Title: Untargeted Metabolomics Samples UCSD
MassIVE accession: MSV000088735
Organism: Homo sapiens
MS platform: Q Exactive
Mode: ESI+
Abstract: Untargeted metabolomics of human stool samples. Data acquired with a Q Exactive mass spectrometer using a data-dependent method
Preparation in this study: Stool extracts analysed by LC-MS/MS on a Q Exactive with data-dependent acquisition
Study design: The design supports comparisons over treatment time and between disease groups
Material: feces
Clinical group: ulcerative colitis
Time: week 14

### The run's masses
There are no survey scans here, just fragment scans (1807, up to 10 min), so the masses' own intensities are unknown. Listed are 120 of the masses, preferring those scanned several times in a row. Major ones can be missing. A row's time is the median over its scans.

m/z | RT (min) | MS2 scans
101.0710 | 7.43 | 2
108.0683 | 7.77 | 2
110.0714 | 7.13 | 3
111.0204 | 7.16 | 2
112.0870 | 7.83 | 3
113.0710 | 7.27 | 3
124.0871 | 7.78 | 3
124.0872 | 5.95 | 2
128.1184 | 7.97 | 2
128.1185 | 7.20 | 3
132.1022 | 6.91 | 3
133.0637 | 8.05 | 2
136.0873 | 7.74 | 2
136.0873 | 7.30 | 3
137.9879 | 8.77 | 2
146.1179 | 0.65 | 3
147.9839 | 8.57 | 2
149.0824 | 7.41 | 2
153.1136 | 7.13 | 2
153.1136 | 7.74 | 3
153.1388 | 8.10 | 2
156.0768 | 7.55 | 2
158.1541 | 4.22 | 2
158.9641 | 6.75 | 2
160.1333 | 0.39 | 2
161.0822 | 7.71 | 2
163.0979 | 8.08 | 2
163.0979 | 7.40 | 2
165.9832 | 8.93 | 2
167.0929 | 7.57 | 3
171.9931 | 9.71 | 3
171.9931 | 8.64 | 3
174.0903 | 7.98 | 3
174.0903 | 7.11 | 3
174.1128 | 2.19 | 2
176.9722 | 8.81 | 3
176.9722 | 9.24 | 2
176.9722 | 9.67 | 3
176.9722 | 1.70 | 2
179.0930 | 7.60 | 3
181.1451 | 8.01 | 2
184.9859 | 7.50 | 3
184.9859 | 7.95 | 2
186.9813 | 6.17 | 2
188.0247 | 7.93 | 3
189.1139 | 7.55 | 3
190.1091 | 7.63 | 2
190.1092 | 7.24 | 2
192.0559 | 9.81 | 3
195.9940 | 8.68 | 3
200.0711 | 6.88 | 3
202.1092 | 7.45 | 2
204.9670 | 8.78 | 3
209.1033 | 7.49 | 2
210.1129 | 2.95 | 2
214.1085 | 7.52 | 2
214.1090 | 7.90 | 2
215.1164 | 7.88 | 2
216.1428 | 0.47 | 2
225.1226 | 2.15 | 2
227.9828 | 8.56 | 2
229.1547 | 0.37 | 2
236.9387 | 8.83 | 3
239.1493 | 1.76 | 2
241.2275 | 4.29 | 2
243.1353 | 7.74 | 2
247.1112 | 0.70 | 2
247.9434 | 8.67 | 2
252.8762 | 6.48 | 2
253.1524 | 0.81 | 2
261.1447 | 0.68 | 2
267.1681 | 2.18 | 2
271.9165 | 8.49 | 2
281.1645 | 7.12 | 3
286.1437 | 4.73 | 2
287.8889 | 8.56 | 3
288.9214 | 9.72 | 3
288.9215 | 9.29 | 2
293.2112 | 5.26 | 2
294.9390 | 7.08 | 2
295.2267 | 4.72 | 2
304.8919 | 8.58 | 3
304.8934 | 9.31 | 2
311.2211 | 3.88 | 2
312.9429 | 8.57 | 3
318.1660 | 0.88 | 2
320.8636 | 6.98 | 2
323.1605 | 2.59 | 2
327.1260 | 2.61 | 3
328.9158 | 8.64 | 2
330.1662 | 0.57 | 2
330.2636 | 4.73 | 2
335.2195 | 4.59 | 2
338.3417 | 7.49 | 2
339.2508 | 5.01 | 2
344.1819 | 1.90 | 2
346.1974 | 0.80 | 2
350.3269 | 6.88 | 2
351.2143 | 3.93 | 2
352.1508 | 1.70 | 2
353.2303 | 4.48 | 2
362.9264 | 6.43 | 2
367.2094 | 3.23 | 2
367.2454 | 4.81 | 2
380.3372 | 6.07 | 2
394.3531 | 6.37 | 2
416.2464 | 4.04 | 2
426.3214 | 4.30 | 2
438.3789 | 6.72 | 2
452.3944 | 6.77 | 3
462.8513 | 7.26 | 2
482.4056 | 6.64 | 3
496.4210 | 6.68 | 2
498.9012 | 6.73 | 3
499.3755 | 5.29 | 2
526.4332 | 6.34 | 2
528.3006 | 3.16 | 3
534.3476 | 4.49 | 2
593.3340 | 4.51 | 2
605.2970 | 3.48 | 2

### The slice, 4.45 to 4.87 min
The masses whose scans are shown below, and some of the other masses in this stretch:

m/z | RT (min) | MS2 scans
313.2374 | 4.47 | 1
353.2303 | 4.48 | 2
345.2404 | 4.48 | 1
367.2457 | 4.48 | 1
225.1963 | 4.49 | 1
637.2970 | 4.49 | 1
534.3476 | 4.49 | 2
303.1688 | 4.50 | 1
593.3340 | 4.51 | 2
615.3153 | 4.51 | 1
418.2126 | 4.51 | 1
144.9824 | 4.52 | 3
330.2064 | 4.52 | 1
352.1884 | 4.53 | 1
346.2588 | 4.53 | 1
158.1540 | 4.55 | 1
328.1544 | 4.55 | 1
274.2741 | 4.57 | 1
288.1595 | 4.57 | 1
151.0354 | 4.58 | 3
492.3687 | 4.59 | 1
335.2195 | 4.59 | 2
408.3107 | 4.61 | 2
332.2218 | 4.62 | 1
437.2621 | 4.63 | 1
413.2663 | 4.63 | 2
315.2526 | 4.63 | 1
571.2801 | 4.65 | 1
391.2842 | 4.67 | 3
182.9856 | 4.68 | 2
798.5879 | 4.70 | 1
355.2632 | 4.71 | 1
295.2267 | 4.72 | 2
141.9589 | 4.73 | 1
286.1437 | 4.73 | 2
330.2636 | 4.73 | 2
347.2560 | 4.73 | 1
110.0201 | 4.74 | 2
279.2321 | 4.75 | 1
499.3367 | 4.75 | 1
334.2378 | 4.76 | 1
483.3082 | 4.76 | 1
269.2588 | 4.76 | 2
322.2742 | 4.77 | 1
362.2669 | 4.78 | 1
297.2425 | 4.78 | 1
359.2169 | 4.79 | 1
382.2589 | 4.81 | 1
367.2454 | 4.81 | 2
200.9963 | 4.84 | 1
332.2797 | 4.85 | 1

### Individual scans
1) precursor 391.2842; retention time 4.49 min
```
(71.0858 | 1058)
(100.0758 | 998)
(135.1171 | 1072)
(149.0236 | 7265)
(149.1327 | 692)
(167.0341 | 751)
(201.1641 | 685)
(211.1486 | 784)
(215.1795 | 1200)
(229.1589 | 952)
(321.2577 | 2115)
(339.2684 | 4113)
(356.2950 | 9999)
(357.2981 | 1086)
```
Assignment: Likely formula C24H38O4 ([M+H]+, ion C24H39O4+).

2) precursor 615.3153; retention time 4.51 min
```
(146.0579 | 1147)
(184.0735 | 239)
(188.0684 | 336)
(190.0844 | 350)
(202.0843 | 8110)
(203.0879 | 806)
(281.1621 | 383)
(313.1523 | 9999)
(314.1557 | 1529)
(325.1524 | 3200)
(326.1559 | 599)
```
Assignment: Peaks explained: 202.0843 C10H13NNaO2+, 146.0579 C7H9NNaO+. Likely Urobilinogen, CCC1=C(C)C(Cc2[nH]c(Cc3[nH]c(CC4NC(=O)C(C)=C4CC)c(C)c3CCC(=O)O)c(CCC(=O)O)c2C)NC1=O (C33H44N4O6, [M+Na]+). Estimated probability 0.73. Likely class: Tetrapyrroles and derivatives.
Chance of each structure for C33H44N4O6 [M+Na]+:
Urobilinogen, CCC1=C(C)C(Cc2[nH]c(Cc3[nH]c(CC4NC(=O)C(C)=C4CC)c(C)c3CCC(=O)O)c(CCC(=O)O)c2C)NC1=O (0.73)
CCC1=C(C)C(Cc2[nH]c(Cc3[nH]c(CC4NC(=O)C(CC)=C4C)c(C)c3CCC(=O)O)c(CCC(=O)O)c2C)NC1=O (0.08)
none of these (0.19)

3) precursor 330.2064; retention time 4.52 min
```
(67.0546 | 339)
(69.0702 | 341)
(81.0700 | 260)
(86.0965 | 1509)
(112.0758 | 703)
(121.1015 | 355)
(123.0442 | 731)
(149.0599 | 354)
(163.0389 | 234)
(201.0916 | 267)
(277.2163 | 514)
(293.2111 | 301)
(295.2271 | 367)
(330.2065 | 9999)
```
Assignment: Fragment formulas: 123.0442 C7H7O2+, 112.0758 C6H10NO+, 86.0965 C5H12N+. Likely formula C20H27NO3 ([M+H]+, ion C20H28NO3+). Estimated probability 0.89.
Chance of each structure for C20H27NO3 [M+H]+:
O=C(C=CCCCCC=Cc1ccc(O)c(O)c1)N1CCCCC1 (in silico) (0.22)
none of these (0.78)

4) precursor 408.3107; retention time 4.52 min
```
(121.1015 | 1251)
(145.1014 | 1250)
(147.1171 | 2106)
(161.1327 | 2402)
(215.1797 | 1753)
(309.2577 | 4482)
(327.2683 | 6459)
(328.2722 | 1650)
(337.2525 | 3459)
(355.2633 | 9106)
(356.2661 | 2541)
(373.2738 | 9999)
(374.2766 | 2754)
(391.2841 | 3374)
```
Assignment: Peaks explained: 373.2738 C24H37O3+, 355.2633 C24H35O2+, 337.2525 C24H33O+, 309.2577 C23H33+. [M+NH4]+ of C24H38O4. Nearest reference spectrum 12-Ketolithocholic acid, CC(CCC(=O)O)C1CCC2C3CCC4CC(O)CCC4(C)C3CC(=O)C12C; the fit is partial, so an isomer is as likely. Class: Lipids and lipid-like molecules / Steroids and steroid derivatives.

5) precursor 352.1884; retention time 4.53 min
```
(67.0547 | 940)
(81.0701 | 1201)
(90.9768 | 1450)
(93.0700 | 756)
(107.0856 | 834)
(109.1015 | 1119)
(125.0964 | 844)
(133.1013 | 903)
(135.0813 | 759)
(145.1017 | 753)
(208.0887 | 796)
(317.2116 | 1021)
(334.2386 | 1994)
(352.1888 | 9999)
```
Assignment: Elutes with scan 3, and together they fit one molecule, C20H27NO3, as [M+H]+ there and [M+Na]+ here. That would make the ion C20H27NNaO3+.

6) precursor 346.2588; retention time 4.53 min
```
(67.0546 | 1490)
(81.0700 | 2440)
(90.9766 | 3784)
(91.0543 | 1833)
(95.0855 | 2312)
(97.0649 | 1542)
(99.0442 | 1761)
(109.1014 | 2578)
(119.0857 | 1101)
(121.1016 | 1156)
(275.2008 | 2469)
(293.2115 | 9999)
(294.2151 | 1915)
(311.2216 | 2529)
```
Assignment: Fragment formulas: 311.2216 C18H31O4+, 293.2115 C18H29O3+, 275.2008 C18H27O2+, 109.1014 C8H13+, 95.0855 C7H11+, 81.0700 C6H9+. Likely formula C18H32O5 ([M+NH4]+, ion C18H36NO5+). Estimated probability 0.91.

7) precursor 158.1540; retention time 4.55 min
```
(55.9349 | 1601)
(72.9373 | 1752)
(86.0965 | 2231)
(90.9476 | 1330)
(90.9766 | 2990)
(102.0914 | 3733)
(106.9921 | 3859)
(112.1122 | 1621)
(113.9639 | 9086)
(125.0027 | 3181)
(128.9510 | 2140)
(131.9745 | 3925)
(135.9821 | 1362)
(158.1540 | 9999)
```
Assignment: Mass differences fit C2H6O to 112.1122, C4H8 to 102.0914. Fragment formulas: 102.0914 C5H12NO+, 86.0965 C5H12N+. Likely formula C9H19NO ([M+H]+, ion C9H20NO+). Much of the strong signal is not assigned to this ion.

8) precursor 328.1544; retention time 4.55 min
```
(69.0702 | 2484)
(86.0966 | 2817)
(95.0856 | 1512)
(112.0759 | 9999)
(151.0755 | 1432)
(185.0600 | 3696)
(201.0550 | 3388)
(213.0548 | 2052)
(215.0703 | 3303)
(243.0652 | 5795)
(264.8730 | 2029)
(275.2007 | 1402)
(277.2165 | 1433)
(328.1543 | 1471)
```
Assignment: Assigned ions: 243.0652 C14H11O4+, 185.0600 C12H9O2+, 112.0759 C6H10NO+. Likely formula C19H21NO4 ([M+H]+, ion C19H22NO4+). Estimated probability 0.95. Likely class: Benzodioxoles.

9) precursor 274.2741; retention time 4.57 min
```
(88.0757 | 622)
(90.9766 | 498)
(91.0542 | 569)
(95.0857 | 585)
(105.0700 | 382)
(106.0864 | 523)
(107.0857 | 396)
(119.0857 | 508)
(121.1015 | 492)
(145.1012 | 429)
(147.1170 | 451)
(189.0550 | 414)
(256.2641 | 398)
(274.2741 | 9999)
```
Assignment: Mass differences fit H2O to 256.2641. Assigned product ions: 256.2641 C16H34NO+, 121.1015 C9H13+, 107.0857 C8H11+, 95.0857 C7H11+. The ion is C16H36NO2+.

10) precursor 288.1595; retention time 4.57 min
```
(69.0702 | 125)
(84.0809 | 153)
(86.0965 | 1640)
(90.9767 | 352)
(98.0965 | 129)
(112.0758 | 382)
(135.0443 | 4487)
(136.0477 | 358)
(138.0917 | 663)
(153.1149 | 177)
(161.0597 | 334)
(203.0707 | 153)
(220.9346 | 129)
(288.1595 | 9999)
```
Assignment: Assigned ions: 161.0597 C10H9O2+, 138.0917 C8H12NO+, 135.0443 C8H7O2+, 112.0758 C6H10NO+, 86.0965 C5H12N+, 84.0809 C5H10N+. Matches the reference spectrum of Piperanine. Formula C17H21NO3, ion [M+H]+, structure C(CC=CC(=O)N1CCCCC1)c1ccc2c(c1)OCO2. Compound class: Benzodioxoles.

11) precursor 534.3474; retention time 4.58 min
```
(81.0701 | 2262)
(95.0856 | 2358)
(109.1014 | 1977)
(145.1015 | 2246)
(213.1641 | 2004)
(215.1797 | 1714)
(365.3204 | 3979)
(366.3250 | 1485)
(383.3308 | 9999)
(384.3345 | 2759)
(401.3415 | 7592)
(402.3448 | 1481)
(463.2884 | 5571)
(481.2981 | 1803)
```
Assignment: Assigned ions: 463.2884 C27H43O4S+, 95.0856 C7H11+, 81.0701 C6H9+. Likely formula C27H48O7S ([M+NH4]+, ion C27H52NO7S+). Estimated probability 0.96. Likely class: Steroids and steroid derivatives.
Chance of each structure for C27H48O7S [M+NH4]+:
CC(CCCC(C)C1CCC2C3C(O)CC4CC(O)CCC4(C)C3CC(O)C12C)COS(=O)(=O)O (in silico) (0.13)
none of these (0.87)

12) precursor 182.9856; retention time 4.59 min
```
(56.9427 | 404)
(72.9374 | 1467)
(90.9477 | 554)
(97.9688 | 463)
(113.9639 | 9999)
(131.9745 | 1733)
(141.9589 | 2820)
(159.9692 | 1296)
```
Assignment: Reads as inorganic or metal-containing ion. Estimated probability 0.80.

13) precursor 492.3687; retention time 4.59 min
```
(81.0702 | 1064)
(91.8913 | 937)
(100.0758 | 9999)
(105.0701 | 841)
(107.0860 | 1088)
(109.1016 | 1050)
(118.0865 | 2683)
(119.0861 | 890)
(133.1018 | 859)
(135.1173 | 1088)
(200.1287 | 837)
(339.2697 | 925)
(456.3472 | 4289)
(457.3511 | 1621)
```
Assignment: Mass differences fit 2 H2O to 456.3472. Assigned ions: 456.3472 C29H46NO3+, 100.0758 C5H10NO+. [M+H]+ of C29H49NO5; a weak lead is Val-DCA, CC(C)C(NC(=O)CCC(C)C1CCC2C3CCC4CC(O)CCC4(C)C3CC(O)C12C)C(=O)O or something close to it. Estimated probability 0.69. Likely class: Steroids and steroid derivatives.

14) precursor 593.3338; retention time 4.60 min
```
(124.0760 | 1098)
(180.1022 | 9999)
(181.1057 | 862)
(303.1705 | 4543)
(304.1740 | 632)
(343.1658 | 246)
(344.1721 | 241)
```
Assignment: Elutes with scan 2, and the two masses fit one molecule, C33H44N4O6, as [M+Na]+ there and [M+H]+ here. [M+H]+ of C33H44N4O6; best candidate, uncertain: Urobilinogen, CCC1=C(C)C(Cc2[nH]c(Cc3[nH]c(CC4NC(=O)C(C)=C4CC)c(C)c3CCC(=O)O)c(CCC(=O)O)c2C)NC1=O. Estimated probability 0.65. Likely class: Tetrapyrroles and derivatives.
Chance of each structure for C33H44N4O6 [M+H]+:
Urobilinogen, CCC1=C(C)C(Cc2[nH]c(Cc3[nH]c(CC4NC(=O)C(C)=C4CC)c(C)c3CCC(=O)O)c(CCC(=O)O)c2C)NC1=O (0.65)
CCC1=C(C)C(Cc2[nH]c(Cc3[nH]c(CC4NC(=O)C(CC)=C4C)c(C)c3CCC(=O)O)c(CCC(=O)O)c2C)NC1=O (0.06)
none of these (0.29)

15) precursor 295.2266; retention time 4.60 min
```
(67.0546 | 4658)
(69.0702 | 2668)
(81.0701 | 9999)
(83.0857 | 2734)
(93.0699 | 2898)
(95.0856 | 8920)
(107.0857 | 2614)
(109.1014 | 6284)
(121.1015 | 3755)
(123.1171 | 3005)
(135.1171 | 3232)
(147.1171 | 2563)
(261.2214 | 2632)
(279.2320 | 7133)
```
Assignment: Fragments: 109.1014 C8H13+, 95.0856 C7H11+, 81.0701 C6H9+. The ion is C18H31O3+. Estimated probability 1.00.

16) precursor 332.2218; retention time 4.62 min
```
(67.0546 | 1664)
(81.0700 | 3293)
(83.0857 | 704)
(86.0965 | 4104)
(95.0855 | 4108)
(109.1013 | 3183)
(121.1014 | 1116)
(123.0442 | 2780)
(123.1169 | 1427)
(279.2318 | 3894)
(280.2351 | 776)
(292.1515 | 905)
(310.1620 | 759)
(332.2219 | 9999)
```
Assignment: Peaks explained: 123.0442 C7H7O2+, 109.1013 C8H13+, 95.0855 C7H11+, 86.0965 C5H12N+, 81.0700 C6H9+, 67.0546 C5H7+. The ion is C20H30NO3+. Estimated probability 0.99.

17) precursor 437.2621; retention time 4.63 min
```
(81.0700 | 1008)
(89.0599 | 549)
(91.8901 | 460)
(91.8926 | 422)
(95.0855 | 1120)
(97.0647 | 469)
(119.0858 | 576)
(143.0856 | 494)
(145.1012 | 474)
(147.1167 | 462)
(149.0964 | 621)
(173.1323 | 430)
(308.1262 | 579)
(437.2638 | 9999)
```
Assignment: By mass alone: 149.0964 C10H13O+, 119.0858 C9H11+, 95.0855 C7H11+, 89.0599 C4H9O2+, 81.0700 C6H9+. Commonly read as 89.0599 (polyethylene glycol unit), though other structures fit.

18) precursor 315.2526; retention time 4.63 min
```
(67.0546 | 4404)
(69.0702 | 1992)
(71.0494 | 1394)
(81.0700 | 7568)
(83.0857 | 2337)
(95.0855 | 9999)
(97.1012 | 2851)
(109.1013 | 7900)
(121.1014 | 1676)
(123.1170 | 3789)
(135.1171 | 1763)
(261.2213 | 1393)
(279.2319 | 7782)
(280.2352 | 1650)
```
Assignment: Mass differences fit 2 H2O to 279.2319, 3 H2O to 261.2213. Assigned ions: 109.1013 C8H13+, 95.0855 C7H11+. A weak lead: FA 18:1;O2, C18H34O4, [M+H]+. Estimated probability 0.53.

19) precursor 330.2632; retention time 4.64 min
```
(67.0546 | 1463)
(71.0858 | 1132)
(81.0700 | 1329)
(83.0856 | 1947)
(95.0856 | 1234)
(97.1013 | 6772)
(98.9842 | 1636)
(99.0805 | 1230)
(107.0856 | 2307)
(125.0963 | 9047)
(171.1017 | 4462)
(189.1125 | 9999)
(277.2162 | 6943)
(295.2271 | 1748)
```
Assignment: Peaks explained: 189.1125 C9H17O4+, 125.0963 C8H13O+. Likely formula C18H32O4 ([M+NH4]+, ion C18H36NO4+). Estimated probability 0.98. Likely class: Fatty Acyls.

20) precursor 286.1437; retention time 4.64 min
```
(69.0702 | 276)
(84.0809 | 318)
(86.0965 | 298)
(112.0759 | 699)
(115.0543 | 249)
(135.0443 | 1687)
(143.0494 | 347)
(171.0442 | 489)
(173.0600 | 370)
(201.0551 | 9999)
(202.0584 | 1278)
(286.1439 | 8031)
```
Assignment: Losses: C5H11N (piperidine) to 201.0551. [M+H]+ of Piperine (C17H19NO3); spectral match. O=C(C=CC=Cc1ccc2c(c1)OCO2)N1CCCCC1

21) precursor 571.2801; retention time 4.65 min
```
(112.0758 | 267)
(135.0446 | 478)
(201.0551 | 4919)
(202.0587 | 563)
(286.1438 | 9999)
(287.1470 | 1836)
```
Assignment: Elutes with scan 20, and the two masses fit one molecule, C17H19NO3, as [M+H]+ there and [2M+H]+ here. That would make the ion C34H39N2O6+.

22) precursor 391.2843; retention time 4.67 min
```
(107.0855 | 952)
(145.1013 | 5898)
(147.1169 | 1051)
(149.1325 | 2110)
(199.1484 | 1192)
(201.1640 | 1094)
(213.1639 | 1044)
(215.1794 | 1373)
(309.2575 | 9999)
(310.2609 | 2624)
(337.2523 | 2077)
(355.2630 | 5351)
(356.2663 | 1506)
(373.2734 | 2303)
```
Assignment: Level 2: 12-Ketolithocholic acid | C24H38O4 | [M+H]+ | CC(CCC(=O)O)C1CCC2C3CCC4CC(O)CCC4(C)C3CC(=O)C12C. Compound class: Lipids and lipid-like molecules / Steroids and steroid derivatives.

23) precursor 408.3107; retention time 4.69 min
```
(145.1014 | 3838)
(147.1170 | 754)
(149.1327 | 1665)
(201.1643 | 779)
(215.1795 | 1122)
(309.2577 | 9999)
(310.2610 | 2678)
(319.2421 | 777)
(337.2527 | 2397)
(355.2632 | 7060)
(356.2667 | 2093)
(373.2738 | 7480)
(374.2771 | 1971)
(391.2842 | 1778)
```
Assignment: Peaks explained: 373.2738 C24H37O3+, 355.2632 C24H35O2+, 309.2577 C23H33+, 145.1014 C11H13+. Level 3: C24H38O4 | [M+NH4]+ | 12-Ketolithocholic acid or isomer | OC1CCC2(C)C(CCC3C2CC(=O)C2(C)C(C(C)CCC(=O)O)CCC32)C1. (Lipids and lipid-like molecules / Steroids and steroid derivatives)

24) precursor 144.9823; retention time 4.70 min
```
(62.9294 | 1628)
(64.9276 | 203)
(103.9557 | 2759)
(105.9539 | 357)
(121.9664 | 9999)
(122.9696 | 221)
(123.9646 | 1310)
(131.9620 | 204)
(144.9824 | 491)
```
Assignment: Reads as inorganic or metal-containing ion. Estimated probability 0.80.

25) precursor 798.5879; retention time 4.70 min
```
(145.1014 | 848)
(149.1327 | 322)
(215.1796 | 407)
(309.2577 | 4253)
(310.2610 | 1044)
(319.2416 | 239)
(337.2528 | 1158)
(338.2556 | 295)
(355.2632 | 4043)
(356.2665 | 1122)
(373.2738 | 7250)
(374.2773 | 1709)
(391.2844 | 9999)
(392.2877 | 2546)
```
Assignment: Likely 12-Ketolithocholic acid, CC(CCC(=O)O)C1CCC2C3CCC4CC(O)CCC4(C)C3CC(=O)C12C or a close isomer (C24H38O4, [2M+NH4]+). Estimated probability 0.74. Likely class: Steroids and steroid derivatives. This ion alone may not settle the call.

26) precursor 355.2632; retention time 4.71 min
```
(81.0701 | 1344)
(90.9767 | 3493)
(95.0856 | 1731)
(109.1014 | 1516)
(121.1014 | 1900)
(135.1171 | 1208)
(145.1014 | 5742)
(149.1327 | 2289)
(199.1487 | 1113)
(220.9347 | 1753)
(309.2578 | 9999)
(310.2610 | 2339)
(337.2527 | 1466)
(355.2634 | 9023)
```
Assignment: Comes out with scan 25, and together they fit one molecule, C24H38O4, as [2M+NH4]+ there and [M+H-2H2O]+ here. The ion is then C24H35O2+.

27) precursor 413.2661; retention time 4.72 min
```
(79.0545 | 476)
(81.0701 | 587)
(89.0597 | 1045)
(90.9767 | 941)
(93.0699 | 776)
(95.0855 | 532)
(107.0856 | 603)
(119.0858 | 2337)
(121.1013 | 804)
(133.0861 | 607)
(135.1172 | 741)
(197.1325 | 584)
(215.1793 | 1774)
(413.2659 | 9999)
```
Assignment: Comes out with scan 4, and together they fit one molecule, C24H38O4, as [M+NH4]+ there and [M+Na]+ here. The ion is then C24H38NaO4+.
Chance of each structure for C24H38O4 [M+Na]+:
3a,7k-chenodeoxy-cholic-acid, CC(CCC(=O)O)C1CCC2C3C(=O)CC4CC(O)CCC4(C)C3CCC12C (0.26)
3beta,6beta-Dihydroxychol-4-en-24-oic Acid, CC(CCC(=O)O)C1CCC2C3CC(O)C4=CC(O)CCC4(C)C3CCC12C (0.08)
3beta,19-Dihydroxychol-5-en-24-oic Acid, CC(CCC(=O)O)C1CCC2C3CC=C4CC(O)CCC4(CO)C3CCC12C (0.06)
none of these (0.60)

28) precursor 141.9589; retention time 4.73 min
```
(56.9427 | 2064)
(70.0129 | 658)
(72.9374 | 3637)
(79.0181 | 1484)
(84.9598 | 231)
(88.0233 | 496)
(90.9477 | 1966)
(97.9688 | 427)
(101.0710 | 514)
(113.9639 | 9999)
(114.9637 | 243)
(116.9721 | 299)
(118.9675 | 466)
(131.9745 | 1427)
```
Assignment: Reads as inorganic or metal-containing ion. Estimated probability 0.80.

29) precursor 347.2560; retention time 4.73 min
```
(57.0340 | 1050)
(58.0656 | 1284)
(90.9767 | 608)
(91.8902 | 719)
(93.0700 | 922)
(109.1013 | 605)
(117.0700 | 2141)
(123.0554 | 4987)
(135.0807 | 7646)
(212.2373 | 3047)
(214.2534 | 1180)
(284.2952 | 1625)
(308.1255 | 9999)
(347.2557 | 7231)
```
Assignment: Tentative composition C20H36NaO3+. This ion alone may not settle the call.

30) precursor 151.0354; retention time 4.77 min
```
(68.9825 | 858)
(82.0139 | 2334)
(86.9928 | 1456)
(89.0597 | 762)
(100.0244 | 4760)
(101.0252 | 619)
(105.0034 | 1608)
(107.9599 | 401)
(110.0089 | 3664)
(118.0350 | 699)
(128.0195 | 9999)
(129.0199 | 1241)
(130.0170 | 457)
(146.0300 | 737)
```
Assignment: Probably not a sample metabolite as such: magnesium adduct ion, MgC5H7N2O2+. Estimated probability 0.79.

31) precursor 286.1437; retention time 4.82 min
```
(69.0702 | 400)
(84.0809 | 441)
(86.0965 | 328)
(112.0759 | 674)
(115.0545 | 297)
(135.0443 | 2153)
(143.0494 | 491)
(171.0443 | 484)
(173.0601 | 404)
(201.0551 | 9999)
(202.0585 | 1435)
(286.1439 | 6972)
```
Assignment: Fragments: 201.0551 C12H9O3+, 143.0494 C10H7O+, 135.0443 C8H7O2+, 112.0759 C6H10NO+. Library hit: Piperine; C17H19NO3; [M+H]+; O=C(C=CC=Cc1ccc2c(c1)OCO2)N1CCCCC1.

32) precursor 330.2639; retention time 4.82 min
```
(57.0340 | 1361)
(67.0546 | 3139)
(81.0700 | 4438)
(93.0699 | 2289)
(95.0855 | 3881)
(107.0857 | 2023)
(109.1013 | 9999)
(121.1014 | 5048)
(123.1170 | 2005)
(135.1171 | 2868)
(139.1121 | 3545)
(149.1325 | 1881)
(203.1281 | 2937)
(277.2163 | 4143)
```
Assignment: Assigned ions: 277.2163 C18H29O2+, 121.1014 C9H13+, 109.1013 C8H13+, 81.0700 C6H9+. The ion is C18H36NO4+. Estimated probability 1.00.

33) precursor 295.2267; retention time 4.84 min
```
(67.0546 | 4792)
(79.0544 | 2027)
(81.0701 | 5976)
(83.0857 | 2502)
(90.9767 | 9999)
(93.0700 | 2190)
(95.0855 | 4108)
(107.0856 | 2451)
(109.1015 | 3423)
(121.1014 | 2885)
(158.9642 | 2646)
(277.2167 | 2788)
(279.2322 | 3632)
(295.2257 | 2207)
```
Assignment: Appears at about the same time as scan 19, and together they fit one molecule, C18H32O4, as [M+NH4]+ there and [M+H-H2O]+ here. That would make the ion C18H31O3+.

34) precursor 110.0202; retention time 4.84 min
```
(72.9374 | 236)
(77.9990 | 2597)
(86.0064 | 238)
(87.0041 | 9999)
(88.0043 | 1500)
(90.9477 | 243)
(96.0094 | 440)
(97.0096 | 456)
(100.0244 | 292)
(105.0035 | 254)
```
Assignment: Reads as inorganic or metal-containing ion. Estimated probability 0.91.

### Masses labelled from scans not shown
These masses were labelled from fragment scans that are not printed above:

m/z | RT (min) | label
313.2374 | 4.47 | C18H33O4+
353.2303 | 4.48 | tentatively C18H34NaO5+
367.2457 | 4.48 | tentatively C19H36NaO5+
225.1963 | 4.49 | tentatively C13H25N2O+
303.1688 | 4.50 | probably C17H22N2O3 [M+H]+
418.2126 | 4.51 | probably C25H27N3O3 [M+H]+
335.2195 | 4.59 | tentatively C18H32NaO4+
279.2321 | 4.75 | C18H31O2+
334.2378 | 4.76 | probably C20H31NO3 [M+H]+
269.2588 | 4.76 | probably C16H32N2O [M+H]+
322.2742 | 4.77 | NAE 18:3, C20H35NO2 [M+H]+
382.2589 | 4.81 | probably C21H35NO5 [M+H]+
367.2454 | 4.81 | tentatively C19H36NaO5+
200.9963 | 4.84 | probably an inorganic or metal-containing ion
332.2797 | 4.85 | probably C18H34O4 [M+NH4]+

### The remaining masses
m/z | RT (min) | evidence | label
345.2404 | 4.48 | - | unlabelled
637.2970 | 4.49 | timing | probably [M+2Na-H]+ of the molecule that gives 615.3153 (likely Urobilinogen)
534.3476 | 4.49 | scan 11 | probably C27H48O7S [M+NH4]+
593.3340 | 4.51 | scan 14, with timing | probably [M+H]+ of the molecule that gives 615.3153 (likely Urobilinogen)
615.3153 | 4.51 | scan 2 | likely Urobilinogen, C33H44N4O6 [M+Na]+
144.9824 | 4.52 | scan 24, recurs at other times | probably an inorganic or metal-containing ion (perhaps background, or a peak's tail)
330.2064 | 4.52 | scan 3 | probably C20H27NO3 [M+H]+
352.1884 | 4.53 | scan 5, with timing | probably [M+Na]+ of the molecule that gives 330.2064 (C20H27NO3)
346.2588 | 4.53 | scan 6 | probably C18H32O5 [M+NH4]+
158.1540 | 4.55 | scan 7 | probably C9H19NO [M+H]+ (the spectrum may be mixed)
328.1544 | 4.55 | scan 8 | probably C19H21NO4 [M+H]+
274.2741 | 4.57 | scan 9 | probably C16H36NO2+
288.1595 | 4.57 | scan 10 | putatively Piperanine, C17H21NO3 [M+H]+
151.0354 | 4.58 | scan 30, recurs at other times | probably a magnesium adduct ion (perhaps background, or a peak's tail)
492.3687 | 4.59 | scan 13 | tentatively Val-DCA or an isomer, C29H49NO5 [M+H]+
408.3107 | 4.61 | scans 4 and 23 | tentatively 12-Ketolithocholic acid or an isomer, C24H38O4 [M+NH4]+
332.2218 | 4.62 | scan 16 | C20H30NO3+
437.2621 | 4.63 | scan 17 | unlabelled
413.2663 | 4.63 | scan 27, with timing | probably [M+Na]+ of the molecule that gives 408.3107 (tentatively 12-Ketolithocholic acid or an isomer)
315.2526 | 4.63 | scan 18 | tentatively FA 18:1;O2, C18H34O4 [M+H]+
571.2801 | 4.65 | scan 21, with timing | probably [2M+H]+ of the molecule that gives 286.1437 (putatively Piperine)
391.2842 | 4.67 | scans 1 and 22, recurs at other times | putatively 12-Ketolithocholic acid, C24H38O4 [M+H]+ (perhaps background, or a peak's tail)
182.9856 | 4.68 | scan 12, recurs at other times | probably an inorganic or metal-containing ion (perhaps background, or a peak's tail)
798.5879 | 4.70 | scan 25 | likely 12-Ketolithocholic acid or an isomer, C24H38O4 [2M+NH4]+
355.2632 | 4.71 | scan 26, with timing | probably [M+H-2H2O]+ of the molecule that gives 798.5879 (likely 12-Ketolithocholic acid or an isomer)
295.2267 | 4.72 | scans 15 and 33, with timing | probably [M+H-H2O]+ of the molecule that gives 330.2636 (C18H32O4)
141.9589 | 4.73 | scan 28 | probably an inorganic or metal-containing ion
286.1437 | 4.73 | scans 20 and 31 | putatively Piperine, C17H19NO3 [M+H]+
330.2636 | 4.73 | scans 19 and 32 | probably C18H32O4 [M+NH4]+
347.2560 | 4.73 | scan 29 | tentatively C20H36NaO3+
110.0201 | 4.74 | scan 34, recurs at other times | probably an inorganic or metal-containing ion (perhaps background, or a peak's tail)
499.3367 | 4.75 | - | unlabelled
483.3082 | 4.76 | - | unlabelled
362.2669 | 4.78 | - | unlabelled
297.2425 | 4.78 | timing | probably [M+H-H2O]+ of the molecule that gives 332.2797 (C18H34O4)
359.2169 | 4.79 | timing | probably [M+2Na-H]+ of the molecule that gives 332.2797 (C18H34O4)

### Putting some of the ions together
- At 4.51 min, 3 masses probably come from one molecule, likely Urobilinogen (C33H44N4O6): 615.3153 [M+Na]+, 593.3340 [M+H]+ and 637.2970 [M+2Na-H]+.
- At 4.52 min, 2 masses probably come from one molecule, C20H27NO3: 330.2064 [M+H]+ and 352.1884 [M+Na]+.
- At 4.61 min, 2 masses probably come from one molecule, tentatively 12-Ketolithocholic acid or an isomer (C24H38O4): 408.3107 [M+NH4]+ and 413.2663 [M+Na]+.
- At 4.70 min, 2 masses probably come from one molecule, likely 12-Ketolithocholic acid or an isomer (C24H38O4): 798.5879 [2M+NH4]+ and 355.2632 [M+H-2H2O]+.
- At 4.73 min, 2 masses probably come from one molecule, putatively Piperine (C17H19NO3): 286.1437 [M+H]+ and 571.2801 [2M+H]+.
- At 4.73 min, 2 masses probably come from one molecule, C18H32O4: 330.2636 [M+NH4]+ and 295.2267 [M+H-H2O]+.
- At 4.85 min, 3 masses probably come from one molecule, C18H34O4: 332.2797 [M+NH4]+, 297.2425 [M+H-H2O]+ and 359.2169 [M+2Na-H]+.